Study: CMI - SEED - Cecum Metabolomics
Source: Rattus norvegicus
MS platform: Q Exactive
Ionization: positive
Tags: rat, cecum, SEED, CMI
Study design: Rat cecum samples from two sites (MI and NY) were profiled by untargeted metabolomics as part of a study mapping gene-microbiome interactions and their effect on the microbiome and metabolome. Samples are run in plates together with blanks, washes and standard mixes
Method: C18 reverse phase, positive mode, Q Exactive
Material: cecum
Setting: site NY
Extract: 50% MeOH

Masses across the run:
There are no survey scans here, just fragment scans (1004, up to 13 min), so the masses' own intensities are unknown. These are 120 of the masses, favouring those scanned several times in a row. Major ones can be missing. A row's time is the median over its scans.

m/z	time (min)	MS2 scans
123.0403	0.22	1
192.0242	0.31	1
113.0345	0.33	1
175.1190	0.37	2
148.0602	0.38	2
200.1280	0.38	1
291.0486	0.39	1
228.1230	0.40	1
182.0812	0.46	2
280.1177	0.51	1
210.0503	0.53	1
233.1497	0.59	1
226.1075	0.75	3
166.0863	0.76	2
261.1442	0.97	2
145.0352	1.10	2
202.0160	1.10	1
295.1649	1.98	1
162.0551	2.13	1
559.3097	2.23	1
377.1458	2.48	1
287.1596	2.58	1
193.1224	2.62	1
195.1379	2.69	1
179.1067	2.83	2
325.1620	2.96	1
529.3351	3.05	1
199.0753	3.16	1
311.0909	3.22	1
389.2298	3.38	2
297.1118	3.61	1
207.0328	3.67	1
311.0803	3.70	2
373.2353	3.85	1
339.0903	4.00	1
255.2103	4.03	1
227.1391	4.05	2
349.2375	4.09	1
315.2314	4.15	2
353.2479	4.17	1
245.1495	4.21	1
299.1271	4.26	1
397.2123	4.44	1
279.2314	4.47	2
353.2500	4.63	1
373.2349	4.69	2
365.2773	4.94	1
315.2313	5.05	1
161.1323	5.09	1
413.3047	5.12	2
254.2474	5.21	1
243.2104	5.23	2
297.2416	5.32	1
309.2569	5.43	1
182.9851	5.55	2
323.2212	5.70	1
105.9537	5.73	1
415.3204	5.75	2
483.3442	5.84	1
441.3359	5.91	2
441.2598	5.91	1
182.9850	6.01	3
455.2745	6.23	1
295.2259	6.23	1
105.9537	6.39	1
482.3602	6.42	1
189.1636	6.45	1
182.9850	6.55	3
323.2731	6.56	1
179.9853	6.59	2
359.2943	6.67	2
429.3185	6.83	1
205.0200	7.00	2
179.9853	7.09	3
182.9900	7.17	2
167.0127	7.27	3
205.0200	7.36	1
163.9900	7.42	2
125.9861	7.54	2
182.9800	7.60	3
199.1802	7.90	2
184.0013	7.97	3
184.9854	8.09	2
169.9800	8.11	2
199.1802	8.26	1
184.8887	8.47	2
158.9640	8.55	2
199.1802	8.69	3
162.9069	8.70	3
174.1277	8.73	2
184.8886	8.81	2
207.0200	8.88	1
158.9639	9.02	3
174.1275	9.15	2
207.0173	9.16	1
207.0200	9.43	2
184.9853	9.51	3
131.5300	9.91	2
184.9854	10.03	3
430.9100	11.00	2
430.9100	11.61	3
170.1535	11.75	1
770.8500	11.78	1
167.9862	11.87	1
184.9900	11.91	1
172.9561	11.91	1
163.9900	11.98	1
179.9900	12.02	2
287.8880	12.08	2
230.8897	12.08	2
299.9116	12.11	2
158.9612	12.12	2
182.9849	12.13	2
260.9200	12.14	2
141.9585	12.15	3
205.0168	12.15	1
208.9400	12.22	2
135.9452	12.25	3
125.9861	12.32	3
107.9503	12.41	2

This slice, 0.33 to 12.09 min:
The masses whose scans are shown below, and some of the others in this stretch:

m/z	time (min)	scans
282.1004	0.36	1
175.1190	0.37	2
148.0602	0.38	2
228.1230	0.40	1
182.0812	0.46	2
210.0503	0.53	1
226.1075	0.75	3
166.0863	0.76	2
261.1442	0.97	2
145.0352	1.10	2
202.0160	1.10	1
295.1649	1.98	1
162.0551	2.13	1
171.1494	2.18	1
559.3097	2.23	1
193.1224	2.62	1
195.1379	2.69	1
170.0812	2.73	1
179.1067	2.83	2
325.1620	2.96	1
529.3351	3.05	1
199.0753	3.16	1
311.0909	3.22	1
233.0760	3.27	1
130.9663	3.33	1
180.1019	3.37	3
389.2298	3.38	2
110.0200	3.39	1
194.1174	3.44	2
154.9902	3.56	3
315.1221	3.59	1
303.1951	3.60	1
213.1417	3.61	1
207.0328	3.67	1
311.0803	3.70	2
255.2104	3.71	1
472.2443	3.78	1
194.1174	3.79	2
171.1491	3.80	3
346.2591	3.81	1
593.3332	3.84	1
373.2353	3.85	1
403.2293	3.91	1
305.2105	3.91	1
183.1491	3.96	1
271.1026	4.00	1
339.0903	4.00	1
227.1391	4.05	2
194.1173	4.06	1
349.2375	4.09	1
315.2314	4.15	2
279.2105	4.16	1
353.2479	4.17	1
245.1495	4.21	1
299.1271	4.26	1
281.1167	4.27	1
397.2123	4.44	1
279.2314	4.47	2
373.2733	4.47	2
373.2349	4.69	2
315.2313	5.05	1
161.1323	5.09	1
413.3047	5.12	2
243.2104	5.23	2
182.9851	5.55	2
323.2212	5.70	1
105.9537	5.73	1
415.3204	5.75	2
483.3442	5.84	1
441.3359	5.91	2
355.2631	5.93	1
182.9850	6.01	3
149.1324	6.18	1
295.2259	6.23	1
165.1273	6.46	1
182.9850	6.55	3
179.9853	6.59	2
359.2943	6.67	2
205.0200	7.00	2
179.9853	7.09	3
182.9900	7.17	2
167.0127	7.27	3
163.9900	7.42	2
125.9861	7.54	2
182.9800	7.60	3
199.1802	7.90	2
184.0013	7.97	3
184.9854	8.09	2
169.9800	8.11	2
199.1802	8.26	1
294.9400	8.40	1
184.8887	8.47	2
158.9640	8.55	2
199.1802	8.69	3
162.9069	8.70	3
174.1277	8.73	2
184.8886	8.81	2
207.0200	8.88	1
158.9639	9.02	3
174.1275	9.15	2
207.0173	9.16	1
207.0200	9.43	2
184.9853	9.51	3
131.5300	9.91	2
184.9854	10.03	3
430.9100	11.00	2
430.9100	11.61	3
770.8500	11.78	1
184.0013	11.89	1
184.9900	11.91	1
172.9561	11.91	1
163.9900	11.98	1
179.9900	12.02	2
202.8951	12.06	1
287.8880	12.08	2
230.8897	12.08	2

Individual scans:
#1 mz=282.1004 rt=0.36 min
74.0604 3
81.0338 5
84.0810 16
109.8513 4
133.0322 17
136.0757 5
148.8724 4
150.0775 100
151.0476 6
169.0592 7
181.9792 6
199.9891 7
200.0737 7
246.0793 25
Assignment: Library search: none. No confident formula. Losses from the precursor: 2 H2O to 246.0793. Fragments with one fitting formula: 150.0775 C6H8N5+, 84.0810 C5H10N+, 81.0338 C5H5O+. Possible markers: 84.0810 (lysine or pipecolate immonium).

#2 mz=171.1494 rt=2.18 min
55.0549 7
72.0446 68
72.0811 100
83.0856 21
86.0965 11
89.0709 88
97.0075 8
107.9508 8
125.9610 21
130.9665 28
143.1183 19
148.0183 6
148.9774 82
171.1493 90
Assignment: Likely formula C9H18N2O ([M+H]+, ion C9H19N2O+).
Possible structures for C9H18N2O [M+H]+ (probability): 3-Cyclohexyl-1,1-dimethylurea, CN(C)C(=O)NC1CCCCC1 (0.12); something else (0.88)
Peaks: 171.1493 C9H19N2O+ (precursor); 143.1183 C7H15N2O+; 89.0709 C3H9N2O+; 86.0965 C5H12N+; 83.0856 C6H11+; 72.0811 C4H10N+; 72.0446 C3H6NO+; 55.0549 C4H7+

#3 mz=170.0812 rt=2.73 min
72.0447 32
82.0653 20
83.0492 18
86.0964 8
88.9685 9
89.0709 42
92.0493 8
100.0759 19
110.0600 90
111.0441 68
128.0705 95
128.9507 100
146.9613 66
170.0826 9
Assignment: The ion is C8H12NO3+.
Peaks: 170.0826 C8H12NO3+ (precursor); 128.0705 C6H10NO2+; 111.0441 C6H7O2+; 110.0600 C6H8NO+; 100.0759 C5H10NO+; 92.0493 C6H6N+; 86.0964 C5H12N+; 83.0492 C5H7O+; 82.0653 C5H8N+; 72.0447 C3H6NO+

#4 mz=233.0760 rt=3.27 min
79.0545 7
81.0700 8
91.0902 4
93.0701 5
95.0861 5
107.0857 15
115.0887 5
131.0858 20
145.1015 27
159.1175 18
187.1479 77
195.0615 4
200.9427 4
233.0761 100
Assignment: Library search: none. No confident formula. Fragments with one fitting formula: 145.1015 C11H13+, 131.0858 C10H11+, 107.0857 C8H11+, 93.0701 C7H9+, 81.0700 C6H9+, 79.0545 C6H7+.

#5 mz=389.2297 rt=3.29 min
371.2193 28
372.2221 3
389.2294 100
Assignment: Likely formula C21H34O5 ([M+Na]+, ion C21H34NaO5+).
Possible structures for C21H34O5 [M+Na]+ (probability): Arbaprostil, CCCCCC(C)(O)C=CC1C(O)CC(=O)C1CC=CCCCC(=O)O (0.44); 15(R)-15-methyl Prostaglandin D2, CCCCCC(C)(O)C=CC1C(=O)CC(O)C1CC=CCCCC(=O)O (0.08); CCCCC(C)C(O)C=CC1C(O)CC(=O)C1CC=CCCCC(=O)O (0.06); CCCCCC(O)C=C(C)C1C(O)CC(=O)C1CC=CCCCC(=O)O (0.03); something else (0.39)
Peaks: 389.2294 C21H34NaO5+ (precursor); 371.2193 C21H32NaO4+

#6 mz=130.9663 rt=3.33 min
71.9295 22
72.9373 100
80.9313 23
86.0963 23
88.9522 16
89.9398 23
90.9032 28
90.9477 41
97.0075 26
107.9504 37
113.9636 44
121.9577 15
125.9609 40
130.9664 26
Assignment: Reads as inorganic or metal-containing ion.

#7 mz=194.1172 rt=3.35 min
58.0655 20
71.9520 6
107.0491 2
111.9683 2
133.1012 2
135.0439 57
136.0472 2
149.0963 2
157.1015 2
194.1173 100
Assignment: [M]+ of C11H16NO2; best candidate, uncertain: (4-carboxyphenyl)methyl-trimethylazanium, C[N+](C)(C)Cc1ccc(C(=O)O)cc1.
Possible structures for C11H16NO2 [M]+ (probability): (4-carboxyphenyl)methyl-trimethylazanium, C[N+](C)(C)Cc1ccc(C(=O)O)cc1 (0.57); (3-carboxyphenyl)methyl-trimethylazanium, C[N+](C)(C)Cc1cccc(C(=O)O)c1 (0.06); something else (0.37)
Peaks: 194.1173 C11H16NO2+ (precursor); 149.0963 C10H13O+; 135.0439 C8H7O2+; 58.0655 C3H8N+

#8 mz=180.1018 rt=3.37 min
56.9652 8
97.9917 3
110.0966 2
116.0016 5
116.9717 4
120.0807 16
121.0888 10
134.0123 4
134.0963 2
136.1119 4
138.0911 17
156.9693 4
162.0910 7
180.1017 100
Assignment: The ion is C10H14NO2+.
Peaks: 180.1017 C10H14NO2+ (precursor); 162.0910 C10H12NO+; 138.0911 C8H12NO+; 136.1119 C9H14N+; 134.0963 C9H12N+; 121.0888 C8H11N+•; 120.0807 C8H10N+; 110.0966 C7H12N+

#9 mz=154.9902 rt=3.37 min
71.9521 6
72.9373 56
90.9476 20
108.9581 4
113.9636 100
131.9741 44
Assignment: Reads as inorganic or metal-containing ion.

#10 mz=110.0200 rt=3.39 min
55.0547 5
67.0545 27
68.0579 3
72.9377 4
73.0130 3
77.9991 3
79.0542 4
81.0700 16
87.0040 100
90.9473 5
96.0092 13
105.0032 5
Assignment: Reads as inorganic or metal-containing ion. This scan alone may not settle the call.

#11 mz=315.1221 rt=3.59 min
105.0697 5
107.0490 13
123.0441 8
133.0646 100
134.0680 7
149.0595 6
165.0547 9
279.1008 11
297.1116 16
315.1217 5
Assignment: Likely formula C18H18O5 ([M+H]+, ion C18H19O5+).
Possible structures for C18H18O5 [M+H]+ (probability): 5-Hydroxyenterolactone, O=C1OCC(Cc2cccc(O)c2)C1Cc1cc(O)cc(O)c1 (0.26); 4'-Hydroxyenterolactone, O=C1OCC(Cc2ccc(O)c(O)c2)C1Cc1cccc(O)c1 (0.10); 4-Hydroxyenterolactone, O=C1OCC(Cc2cccc(O)c2)C1Cc1ccc(O)c(O)c1 (0.08); 6'-Hydroxyenterolactone, O=C1OCC(Cc2cc(O)ccc2O)C1Cc1cccc(O)c1 (0.04); 6-Hydroxyenterolactone, O=C1OCC(Cc2cccc(O)c2)C1Cc1cc(O)ccc1O (0.04); something else (0.48)
Peaks: 315.1217 C18H19O5+ (precursor); 297.1116 C18H17O4+; 279.1008 C18H15O3+; 165.0547 C9H9O3+; 149.0595 C9H9O2+; 133.0646 C9H9O+; 123.0441 C7H7O2+; 107.0490 C7H7O+; 105.0697 C8H9+

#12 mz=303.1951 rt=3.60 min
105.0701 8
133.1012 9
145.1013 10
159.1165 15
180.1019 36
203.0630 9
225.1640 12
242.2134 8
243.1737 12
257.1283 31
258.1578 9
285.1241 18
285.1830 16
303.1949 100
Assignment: Best ion formula, uncertain: C19H27O3+. This ion alone may not settle the call.

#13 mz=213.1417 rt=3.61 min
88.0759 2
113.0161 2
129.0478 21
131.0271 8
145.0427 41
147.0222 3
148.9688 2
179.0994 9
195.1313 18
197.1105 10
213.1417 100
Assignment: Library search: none. No confident formula. Losses from the precursor: H2O to 195.1313.

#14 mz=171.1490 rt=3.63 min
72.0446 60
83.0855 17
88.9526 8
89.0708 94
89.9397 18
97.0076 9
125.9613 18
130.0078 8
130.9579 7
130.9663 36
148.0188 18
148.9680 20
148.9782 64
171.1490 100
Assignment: [M+H]+ of C9H18N2O; best candidate, uncertain: 3-Cyclohexyl-1,1-dimethylurea, CN(C)C(=O)NC1CCCCC1.

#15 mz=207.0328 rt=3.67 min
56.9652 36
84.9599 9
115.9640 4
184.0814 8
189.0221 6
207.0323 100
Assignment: Reads as inorganic or metal-containing ion.

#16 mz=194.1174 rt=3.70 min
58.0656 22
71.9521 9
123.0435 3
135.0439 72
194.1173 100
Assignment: Likely formula C11H16NO2 ([M]+, ion C11H16NO2+). This scan alone may not settle the call.
Possible structures for C11H16NO2 [M]+ (probability): (4-carboxyphenyl)methyl-trimethylazanium, C[N+](C)(C)Cc1ccc(C(=O)O)cc1 (0.43); (3-carboxyphenyl)methyl-trimethylazanium, C[N+](C)(C)Cc1cccc(C(=O)O)c1 (0.03); something else (0.54)
Peaks: 194.1173 C11H16NO2+ (precursor); 135.0439 C8H7O2+; 123.0435 C7H7O2+; 58.0656 C3H8N+

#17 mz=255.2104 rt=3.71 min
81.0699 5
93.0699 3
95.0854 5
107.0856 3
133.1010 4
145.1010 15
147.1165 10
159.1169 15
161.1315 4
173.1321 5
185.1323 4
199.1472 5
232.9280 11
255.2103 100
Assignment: The ion is C19H27+.
Possible structures for C19H30O2 [M+H-2H2O]+ (probability): CC12CCC3C(CCC4CC(O)CCC43C)C1=CCC2O (0.21); CC12C=CCC1C1C(O)CC3CC(O)CCC3(C)C1CC2 (0.10); something else (0.69)
Peaks: 255.2103 C19H27+ (precursor); 199.1472 C15H19+; 185.1323 C14H17+; 173.1321 C13H17+; 161.1315 C12H17+; 159.1169 C12H15+; 147.1165 C11H15+; 145.1010 C11H13+; 133.1010 C10H13+; 107.0856 C8H11+; 95.0854 C7H11+; 93.0699 C7H9+; 81.0699 C6H9+

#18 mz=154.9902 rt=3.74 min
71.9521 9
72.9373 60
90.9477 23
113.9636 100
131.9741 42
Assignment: Reads as inorganic or metal-containing ion.

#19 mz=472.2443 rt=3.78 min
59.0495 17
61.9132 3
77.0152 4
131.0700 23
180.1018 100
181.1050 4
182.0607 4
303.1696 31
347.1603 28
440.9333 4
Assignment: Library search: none. Ranked ion formulas (unconfirmed): C25H34N3O6+, score 0.35. Fragments with one fitting formula: 131.0700 C6H11O3+, 59.0495 C3H7O+.

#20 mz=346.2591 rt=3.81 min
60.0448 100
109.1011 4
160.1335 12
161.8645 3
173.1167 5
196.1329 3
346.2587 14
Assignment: Best ion formula, uncertain: C18H36NO5+. This scan alone may not settle the call.
Peaks: 346.2587 C18H36NO5+ (precursor); 173.1167 C9H17O3+; 160.1335 C8H18NO2+; 60.0448 C2H6NO+

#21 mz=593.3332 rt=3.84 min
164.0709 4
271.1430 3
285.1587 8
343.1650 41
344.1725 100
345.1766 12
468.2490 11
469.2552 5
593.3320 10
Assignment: Likely formula C33H44N4O6 ([M+H]+, ion C33H45N4O6+).
Possible structures for C33H44N4O6 [M+H]+ (probability): CCC1=C(C)C(Cc2[nH]c(C=C3N=C(CC4NC(=O)C(C)C4CC)C(C)=C3CCC(=O)O)c(CCC(=O)O)c2C)NC1=O (in silico) (0.16); something else (0.84)
Peaks: 593.3320 C33H45N4O6+ (precursor); 468.2490 C26H34N3O5+; 344.1725 C19H24N2O4+•; 343.1650 C19H23N2O4+; 285.1587 C17H21N2O2+

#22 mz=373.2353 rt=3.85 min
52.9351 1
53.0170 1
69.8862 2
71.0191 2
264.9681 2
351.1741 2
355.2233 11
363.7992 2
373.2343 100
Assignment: Best ion formula, uncertain: C21H34NaO4+. This scan alone may not settle the call.

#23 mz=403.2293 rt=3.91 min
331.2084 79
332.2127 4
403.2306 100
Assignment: Best ion formula, uncertain: C18H36NaO8+.
Peaks: 403.2306 C18H36NaO8+ (precursor); 331.2084 C15H32NaO6+

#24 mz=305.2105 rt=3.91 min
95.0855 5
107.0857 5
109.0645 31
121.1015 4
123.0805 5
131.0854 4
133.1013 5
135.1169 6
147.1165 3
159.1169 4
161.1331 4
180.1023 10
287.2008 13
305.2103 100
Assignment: Likely formula C19H28O3 ([M+H]+, ion C19H29O3+).
Possible structures for C19H28O3 [M+H]+ (probability): CC12CCC(=O)C=C1CCC1C2CCC2(C)C1CCC2(O)O (0.07); CC1=CC(=O)CC2C1(C)CCC1CC(CC(=O)O)CCC12C (0.05); CC12CCC3C(CCC4=CC(=O)CCC43C)C1C(O)(O)CC2 (0.03); something else (0.85)
Peaks: 305.2103 C19H29O3+ (precursor); 287.2008 C19H27O2+; 161.1331 C12H17+; 159.1169 C12H15+; 147.1165 C11H15+; 135.1169 C10H15+; 133.1013 C10H13+; 131.0854 C10H11+; 123.0805 C8H11O+; 121.1015 C9H13+; 109.0645 C7H9O+; 107.0857 C8H11+; 95.0855 C7H11+

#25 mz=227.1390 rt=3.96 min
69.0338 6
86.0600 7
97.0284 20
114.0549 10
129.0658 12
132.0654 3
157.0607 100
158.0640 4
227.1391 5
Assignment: [M+H]+ of C11H18N2O3; best candidate, uncertain: pentobarbital, CCCC(C)C1(CC)C(=O)NC(=O)NC1=O.
Possible structures for C11H18N2O3 [M+H]+ (probability): pentobarbital, CCCC(C)C1(CC)C(=O)NC(=O)NC1=O (0.56); 5-ethyl-5-pentan-3-yl-1,3-diazinane-2,4,6-trione, CCC(CC)C1(CC)C(=O)NC(=O)NC1=O (0.06); Amobarbital, CCC1(CCC(C)C)C(=O)N=C(O)NC1=O (0.06); 5-ethyl-1-pentan-2-yl-1,3-diazinane-2,4,6-trione, CCCC(C)N1C(=O)NC(=O)C(CC)C1=O (0.05); something else (0.27)
Peaks: 227.1391 C11H19N2O3+ (precursor); 157.0607 C6H9N2O3+; 129.0658 C5H9N2O2+; 114.0549 C5H8NO2+; 97.0284 C5H5O2+; 86.0600 C4H8NO+; 69.0338 C4H5O+

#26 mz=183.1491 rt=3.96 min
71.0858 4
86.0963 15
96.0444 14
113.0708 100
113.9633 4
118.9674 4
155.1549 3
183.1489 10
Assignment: Likely formula C10H18N2O ([M+H]+, ion C10H19N2O+).
Peaks: 183.1489 C10H19N2O+ (precursor); 113.0708 C5H9N2O+; 96.0444 C5H6NO+; 86.0963 C5H12N+; 71.0858 C5H11+

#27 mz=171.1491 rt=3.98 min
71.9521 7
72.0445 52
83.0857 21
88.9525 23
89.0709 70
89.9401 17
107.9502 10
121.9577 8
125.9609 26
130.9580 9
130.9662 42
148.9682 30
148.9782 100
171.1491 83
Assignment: Best ion formula, uncertain: C9H19N2O+. Much of the strong signal is not assigned to this ion.

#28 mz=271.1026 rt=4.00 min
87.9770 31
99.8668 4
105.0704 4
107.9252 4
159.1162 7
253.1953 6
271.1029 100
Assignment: Elutes with scan 25, and the two masses fit one molecule, C11H18N2O3, as [M+H]+ there and [M+2Na-H]+ here. Without that clue: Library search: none. No confident formula.

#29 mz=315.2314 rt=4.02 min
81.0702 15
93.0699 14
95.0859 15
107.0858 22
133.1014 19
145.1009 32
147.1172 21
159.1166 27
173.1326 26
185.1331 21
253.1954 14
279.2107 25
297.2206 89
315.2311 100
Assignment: The ion is C21H31O2+. Class: Steroids and steroid derivatives.
Possible structures for C21H30O2 [M+H]+ (probability): CC(=O)C1CCC2=C3CC=C4CC(O)CCC4(C)C3CCC21C (0.24); something else (0.76)
Peaks: 315.2311 C21H31O2+ (precursor); 297.2206 C21H29O+; 279.2107 C21H27+; 253.1954 C19H25+; 185.1331 C14H17+; 173.1326 C13H17+; 159.1166 C12H15+; 147.1172 C11H15+; 145.1009 C11H13+; 133.1014 C10H13+; 107.0858 C8H11+; 95.0859 C7H11+; 93.0699 C7H9+; 81.0702 C6H9+

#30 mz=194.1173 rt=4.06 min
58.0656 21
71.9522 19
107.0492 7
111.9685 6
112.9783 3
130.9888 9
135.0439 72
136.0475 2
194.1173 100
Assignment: Likely formula C11H16NO2 ([M]+, ion C11H16NO2+).
Possible structures for C11H16NO2 [M]+ (probability): (4-carboxyphenyl)methyl-trimethylazanium, C[N+](C)(C)Cc1ccc(C(=O)O)cc1 (0.48); (3-carboxyphenyl)methyl-trimethylazanium, C[N+](C)(C)Cc1cccc(C(=O)O)c1 (0.03); something else (0.49)
Peaks: 194.1173 C11H16NO2+ (precursor); 135.0439 C8H7O2+; 107.0492 C7H7O+; 58.0656 C3H8N+

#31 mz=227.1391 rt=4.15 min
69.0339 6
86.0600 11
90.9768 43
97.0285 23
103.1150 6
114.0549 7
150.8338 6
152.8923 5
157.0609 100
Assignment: Likely formula C11H18N2O3 ([M+H]+, ion C11H19N2O3+).
Peaks: 157.0609 C6H9N2O3+; 114.0549 C5H8NO2+; 97.0285 C5H5O2+; 86.0600 C4H8NO+; 69.0339 C4H5O+

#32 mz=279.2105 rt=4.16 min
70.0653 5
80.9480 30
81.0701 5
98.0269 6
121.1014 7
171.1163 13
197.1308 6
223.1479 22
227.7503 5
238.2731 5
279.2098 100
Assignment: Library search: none. No confident formula. Losses from the precursor: C4H8 to 223.1479. Fragments with one fitting formula: 171.1163 C13H15+, 121.1014 C9H13+, 81.0701 C6H9+, 70.0653 C4H8N+. Possible markers: 70.0653 (proline immonium).

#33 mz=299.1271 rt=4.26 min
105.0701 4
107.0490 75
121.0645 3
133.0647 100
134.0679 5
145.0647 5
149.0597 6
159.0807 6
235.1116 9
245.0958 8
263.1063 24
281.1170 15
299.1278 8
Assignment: C18H18O4, seen as [M+H]+. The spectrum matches Enterolactone, O=C1OCC(Cc2cccc(O)c2)C1Cc1cccc(O)c1 (MSI level 2).
Peaks: 299.1278 C18H19O4+ (precursor); 281.1170 C18H17O3+; 263.1063 C18H15O2+; 245.0958 C18H13O+; 235.1116 C17H15O+; 159.0807 C11H11O+; 149.0597 C9H9O2+; 145.0647 C10H9O+; 133.0647 C9H9O+; 121.0645 C8H9O+; 107.0490 C7H7O+ (*Cc1cccc(O)c1); 105.0701 C8H9+

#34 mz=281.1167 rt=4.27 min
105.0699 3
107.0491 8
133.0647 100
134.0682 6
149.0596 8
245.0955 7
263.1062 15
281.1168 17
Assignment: Comes out with scan 33, and together they fit one molecule, C18H18O4, as [M+H]+ there and [M+H-H2O]+ here. So this ion is probably C18H17O3+.
Peaks: 281.1168 C18H17O3+ (precursor); 263.1062 C18H15O2+; 245.0955 C18H13O+; 149.0596 C9H9O2+; 133.0647 C9H9O+; 107.0491 C7H7O+

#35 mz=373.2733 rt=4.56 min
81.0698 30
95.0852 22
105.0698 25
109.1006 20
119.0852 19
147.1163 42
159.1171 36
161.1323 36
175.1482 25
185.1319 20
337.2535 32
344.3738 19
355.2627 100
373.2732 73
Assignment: The ion is C24H37O3+. Class: Steroids and steroid derivatives.
Peaks: 373.2732 C24H37O3+ (precursor); 355.2627 C24H35O2+; 337.2535 C24H33O+; 185.1319 C14H17+; 175.1482 C13H19+; 161.1323 C12H17+; 159.1171 C12H15+; 147.1163 C11H15+; 119.0852 C9H11+; 109.1006 C8H13+; 105.0698 C8H9+; 95.0852 C7H11+; 81.0698 C6H9+

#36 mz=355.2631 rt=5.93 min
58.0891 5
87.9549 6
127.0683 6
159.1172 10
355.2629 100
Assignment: Best ion formula, uncertain: C24H35O2+.

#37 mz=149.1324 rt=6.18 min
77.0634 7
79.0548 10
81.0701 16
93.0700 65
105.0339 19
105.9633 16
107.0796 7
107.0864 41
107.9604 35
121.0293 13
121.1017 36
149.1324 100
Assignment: Likely formula C11H18O ([M+H-H2O]+, ion C11H17+). This scan alone may not settle the call.
Possible structures for C11H18O [M+H-H2O]+ (probability): 2,4-Undecadienal, CCCCCCC=CC=CC=O (0.31); Nopol, CC1(C)C2CC=C(CCO)C1C2 (0.06); undeca-1,5,7-trien-4-ol, C=CCC(O)C=CC=CCCC (0.04); something else (0.59)
Peaks: 149.1324 C11H17+ (precursor); 121.1017 C9H13+; 107.0864 C8H11+; 93.0700 C7H9+; 81.0701 C6H9+; 79.0548 C6H7+

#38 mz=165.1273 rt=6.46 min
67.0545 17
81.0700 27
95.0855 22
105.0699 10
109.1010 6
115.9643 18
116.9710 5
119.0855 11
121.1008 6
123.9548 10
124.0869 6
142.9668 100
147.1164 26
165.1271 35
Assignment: The ion is C11H17O+.

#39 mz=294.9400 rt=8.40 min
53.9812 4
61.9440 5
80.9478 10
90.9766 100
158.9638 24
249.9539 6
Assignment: Reads as salt cluster ion.

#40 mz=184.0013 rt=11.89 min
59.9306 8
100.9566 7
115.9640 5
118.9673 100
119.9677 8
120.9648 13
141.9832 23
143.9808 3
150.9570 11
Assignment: Reads as inorganic or metal-containing ion.

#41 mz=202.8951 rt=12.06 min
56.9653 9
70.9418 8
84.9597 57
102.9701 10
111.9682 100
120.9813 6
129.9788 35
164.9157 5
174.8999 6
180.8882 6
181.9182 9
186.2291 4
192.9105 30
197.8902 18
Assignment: Reads as inorganic or metal-containing ion.

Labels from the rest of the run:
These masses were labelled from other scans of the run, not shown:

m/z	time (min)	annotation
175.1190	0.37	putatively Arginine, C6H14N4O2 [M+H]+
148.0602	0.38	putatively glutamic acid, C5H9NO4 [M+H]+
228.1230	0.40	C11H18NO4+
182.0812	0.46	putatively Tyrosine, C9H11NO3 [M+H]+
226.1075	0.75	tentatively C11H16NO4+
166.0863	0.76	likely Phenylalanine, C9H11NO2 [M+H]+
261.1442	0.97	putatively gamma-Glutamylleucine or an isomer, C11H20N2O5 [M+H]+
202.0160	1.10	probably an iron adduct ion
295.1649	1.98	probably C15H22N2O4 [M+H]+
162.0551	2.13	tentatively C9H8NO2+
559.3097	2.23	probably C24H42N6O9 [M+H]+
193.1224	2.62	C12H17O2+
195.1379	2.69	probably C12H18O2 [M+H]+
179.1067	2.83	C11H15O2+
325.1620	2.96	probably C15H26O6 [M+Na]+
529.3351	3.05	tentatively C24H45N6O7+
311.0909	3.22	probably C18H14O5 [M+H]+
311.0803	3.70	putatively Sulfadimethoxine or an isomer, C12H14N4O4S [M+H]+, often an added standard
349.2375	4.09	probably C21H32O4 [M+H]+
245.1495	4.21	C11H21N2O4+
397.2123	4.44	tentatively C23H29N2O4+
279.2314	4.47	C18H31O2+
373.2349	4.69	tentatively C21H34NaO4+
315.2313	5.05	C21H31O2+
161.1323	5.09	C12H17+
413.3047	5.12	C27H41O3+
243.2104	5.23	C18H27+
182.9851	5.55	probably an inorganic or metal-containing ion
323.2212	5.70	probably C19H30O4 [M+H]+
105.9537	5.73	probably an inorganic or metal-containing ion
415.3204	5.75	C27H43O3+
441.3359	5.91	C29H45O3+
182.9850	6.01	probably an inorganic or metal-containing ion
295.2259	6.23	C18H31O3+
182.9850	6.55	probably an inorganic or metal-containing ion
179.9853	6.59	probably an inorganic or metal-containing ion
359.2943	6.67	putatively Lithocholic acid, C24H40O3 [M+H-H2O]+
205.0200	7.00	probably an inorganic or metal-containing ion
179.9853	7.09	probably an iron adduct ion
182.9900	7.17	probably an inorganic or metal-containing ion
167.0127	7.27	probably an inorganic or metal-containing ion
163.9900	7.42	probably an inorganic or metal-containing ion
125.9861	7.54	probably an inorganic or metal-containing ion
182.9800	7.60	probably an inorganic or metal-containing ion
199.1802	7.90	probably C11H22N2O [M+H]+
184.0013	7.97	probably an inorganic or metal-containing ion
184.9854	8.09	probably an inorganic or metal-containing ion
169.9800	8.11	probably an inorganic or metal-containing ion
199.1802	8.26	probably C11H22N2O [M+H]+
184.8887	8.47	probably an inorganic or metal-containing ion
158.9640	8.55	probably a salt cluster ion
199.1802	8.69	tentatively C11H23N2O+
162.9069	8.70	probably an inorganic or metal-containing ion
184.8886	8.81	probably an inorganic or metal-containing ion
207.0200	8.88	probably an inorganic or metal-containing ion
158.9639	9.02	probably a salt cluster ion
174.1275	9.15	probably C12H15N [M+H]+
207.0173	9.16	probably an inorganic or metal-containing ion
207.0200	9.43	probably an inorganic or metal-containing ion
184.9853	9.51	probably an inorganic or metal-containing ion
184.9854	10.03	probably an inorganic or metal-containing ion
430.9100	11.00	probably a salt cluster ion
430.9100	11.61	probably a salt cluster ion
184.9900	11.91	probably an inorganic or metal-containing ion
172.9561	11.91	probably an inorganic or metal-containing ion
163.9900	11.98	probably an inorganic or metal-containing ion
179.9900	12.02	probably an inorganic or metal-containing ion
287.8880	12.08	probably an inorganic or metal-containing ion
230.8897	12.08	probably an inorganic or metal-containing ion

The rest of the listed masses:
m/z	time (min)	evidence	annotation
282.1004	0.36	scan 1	unlabelled
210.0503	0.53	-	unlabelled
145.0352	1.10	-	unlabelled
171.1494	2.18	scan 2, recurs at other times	probably C9H18N2O [M+H]+ (perhaps background, or a peak's tail)
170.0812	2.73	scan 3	C8H12NO3+
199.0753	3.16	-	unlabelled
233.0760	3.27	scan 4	unlabelled
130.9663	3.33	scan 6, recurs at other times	probably an inorganic or metal-containing ion (perhaps background, or a peak's tail)
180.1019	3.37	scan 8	C10H14NO2+
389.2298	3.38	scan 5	probably C21H34O5 [M+Na]+
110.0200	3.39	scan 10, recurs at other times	probably an inorganic or metal-containing ion (perhaps background, or a peak's tail)
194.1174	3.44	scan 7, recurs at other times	tentatively (4-carboxyphenyl)methyl-trimethylazanium, C11H16NO2 [M]+, usually a lab contaminant (perhaps background, or a peak's tail)
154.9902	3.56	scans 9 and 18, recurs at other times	probably an inorganic or metal-containing ion (perhaps background, or a peak's tail)
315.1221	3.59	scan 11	probably C18H18O5 [M+H]+
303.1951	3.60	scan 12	tentatively C19H27O3+
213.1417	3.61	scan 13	unlabelled
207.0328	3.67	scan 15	probably an inorganic or metal-containing ion
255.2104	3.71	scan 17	C19H27+
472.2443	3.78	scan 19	unlabelled
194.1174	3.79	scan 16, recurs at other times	probably C11H16NO2 [M]+ (perhaps background, or a peak's tail)
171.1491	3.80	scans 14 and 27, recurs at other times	tentatively 3-Cyclohexyl-1,1-dimethylurea, C9H18N2O [M+H]+ (perhaps background, or a peak's tail)
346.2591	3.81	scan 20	tentatively C18H36NO5+
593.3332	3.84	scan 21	probably C33H44N4O6 [M+H]+
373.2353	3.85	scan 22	tentatively C21H34NaO4+
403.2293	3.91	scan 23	tentatively C18H36NaO8+
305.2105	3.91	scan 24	probably C19H28O3 [M+H]+
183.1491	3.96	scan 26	probably C10H18N2O [M+H]+
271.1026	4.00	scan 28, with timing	probably [M+2Na-H]+ of the molecule that gives 227.1391 (tentatively pentobarbital)
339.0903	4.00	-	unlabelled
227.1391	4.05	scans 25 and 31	tentatively pentobarbital, C11H18N2O3 [M+H]+
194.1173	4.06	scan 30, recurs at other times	probably C11H16NO2 [M]+ (perhaps background, or a peak's tail)
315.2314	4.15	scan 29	C21H31O2+
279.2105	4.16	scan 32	unlabelled
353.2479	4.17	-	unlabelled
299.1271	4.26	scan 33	putatively Enterolactone, C18H18O4 [M+H]+
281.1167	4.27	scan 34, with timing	probably [M+H-H2O]+ of the molecule that gives 299.1271 (putatively Enterolactone)
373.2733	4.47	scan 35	C24H37O3+
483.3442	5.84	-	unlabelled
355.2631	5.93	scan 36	tentatively C24H35O2+
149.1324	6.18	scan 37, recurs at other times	probably C11H18O [M+H-H2O]+ (perhaps background, or a peak's tail)
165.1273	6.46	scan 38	probably C11H17O+
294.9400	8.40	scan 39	probably a salt cluster ion
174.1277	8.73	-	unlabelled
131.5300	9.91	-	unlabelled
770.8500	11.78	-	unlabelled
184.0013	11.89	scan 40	probably an inorganic or metal-containing ion
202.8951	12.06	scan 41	probably an inorganic or metal-containing ion

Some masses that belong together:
- At 4.05 min, 2 masses probably come from one molecule, tentatively pentobarbital (C11H18N2O3): 227.1391 [M+H]+ and 271.1026 [M+2Na-H]+.
- At 4.26 min, 2 masses probably come from one molecule, putatively Enterolactone (C18H18O4): 299.1271 [M+H]+ and 281.1167 [M+H-H2O]+.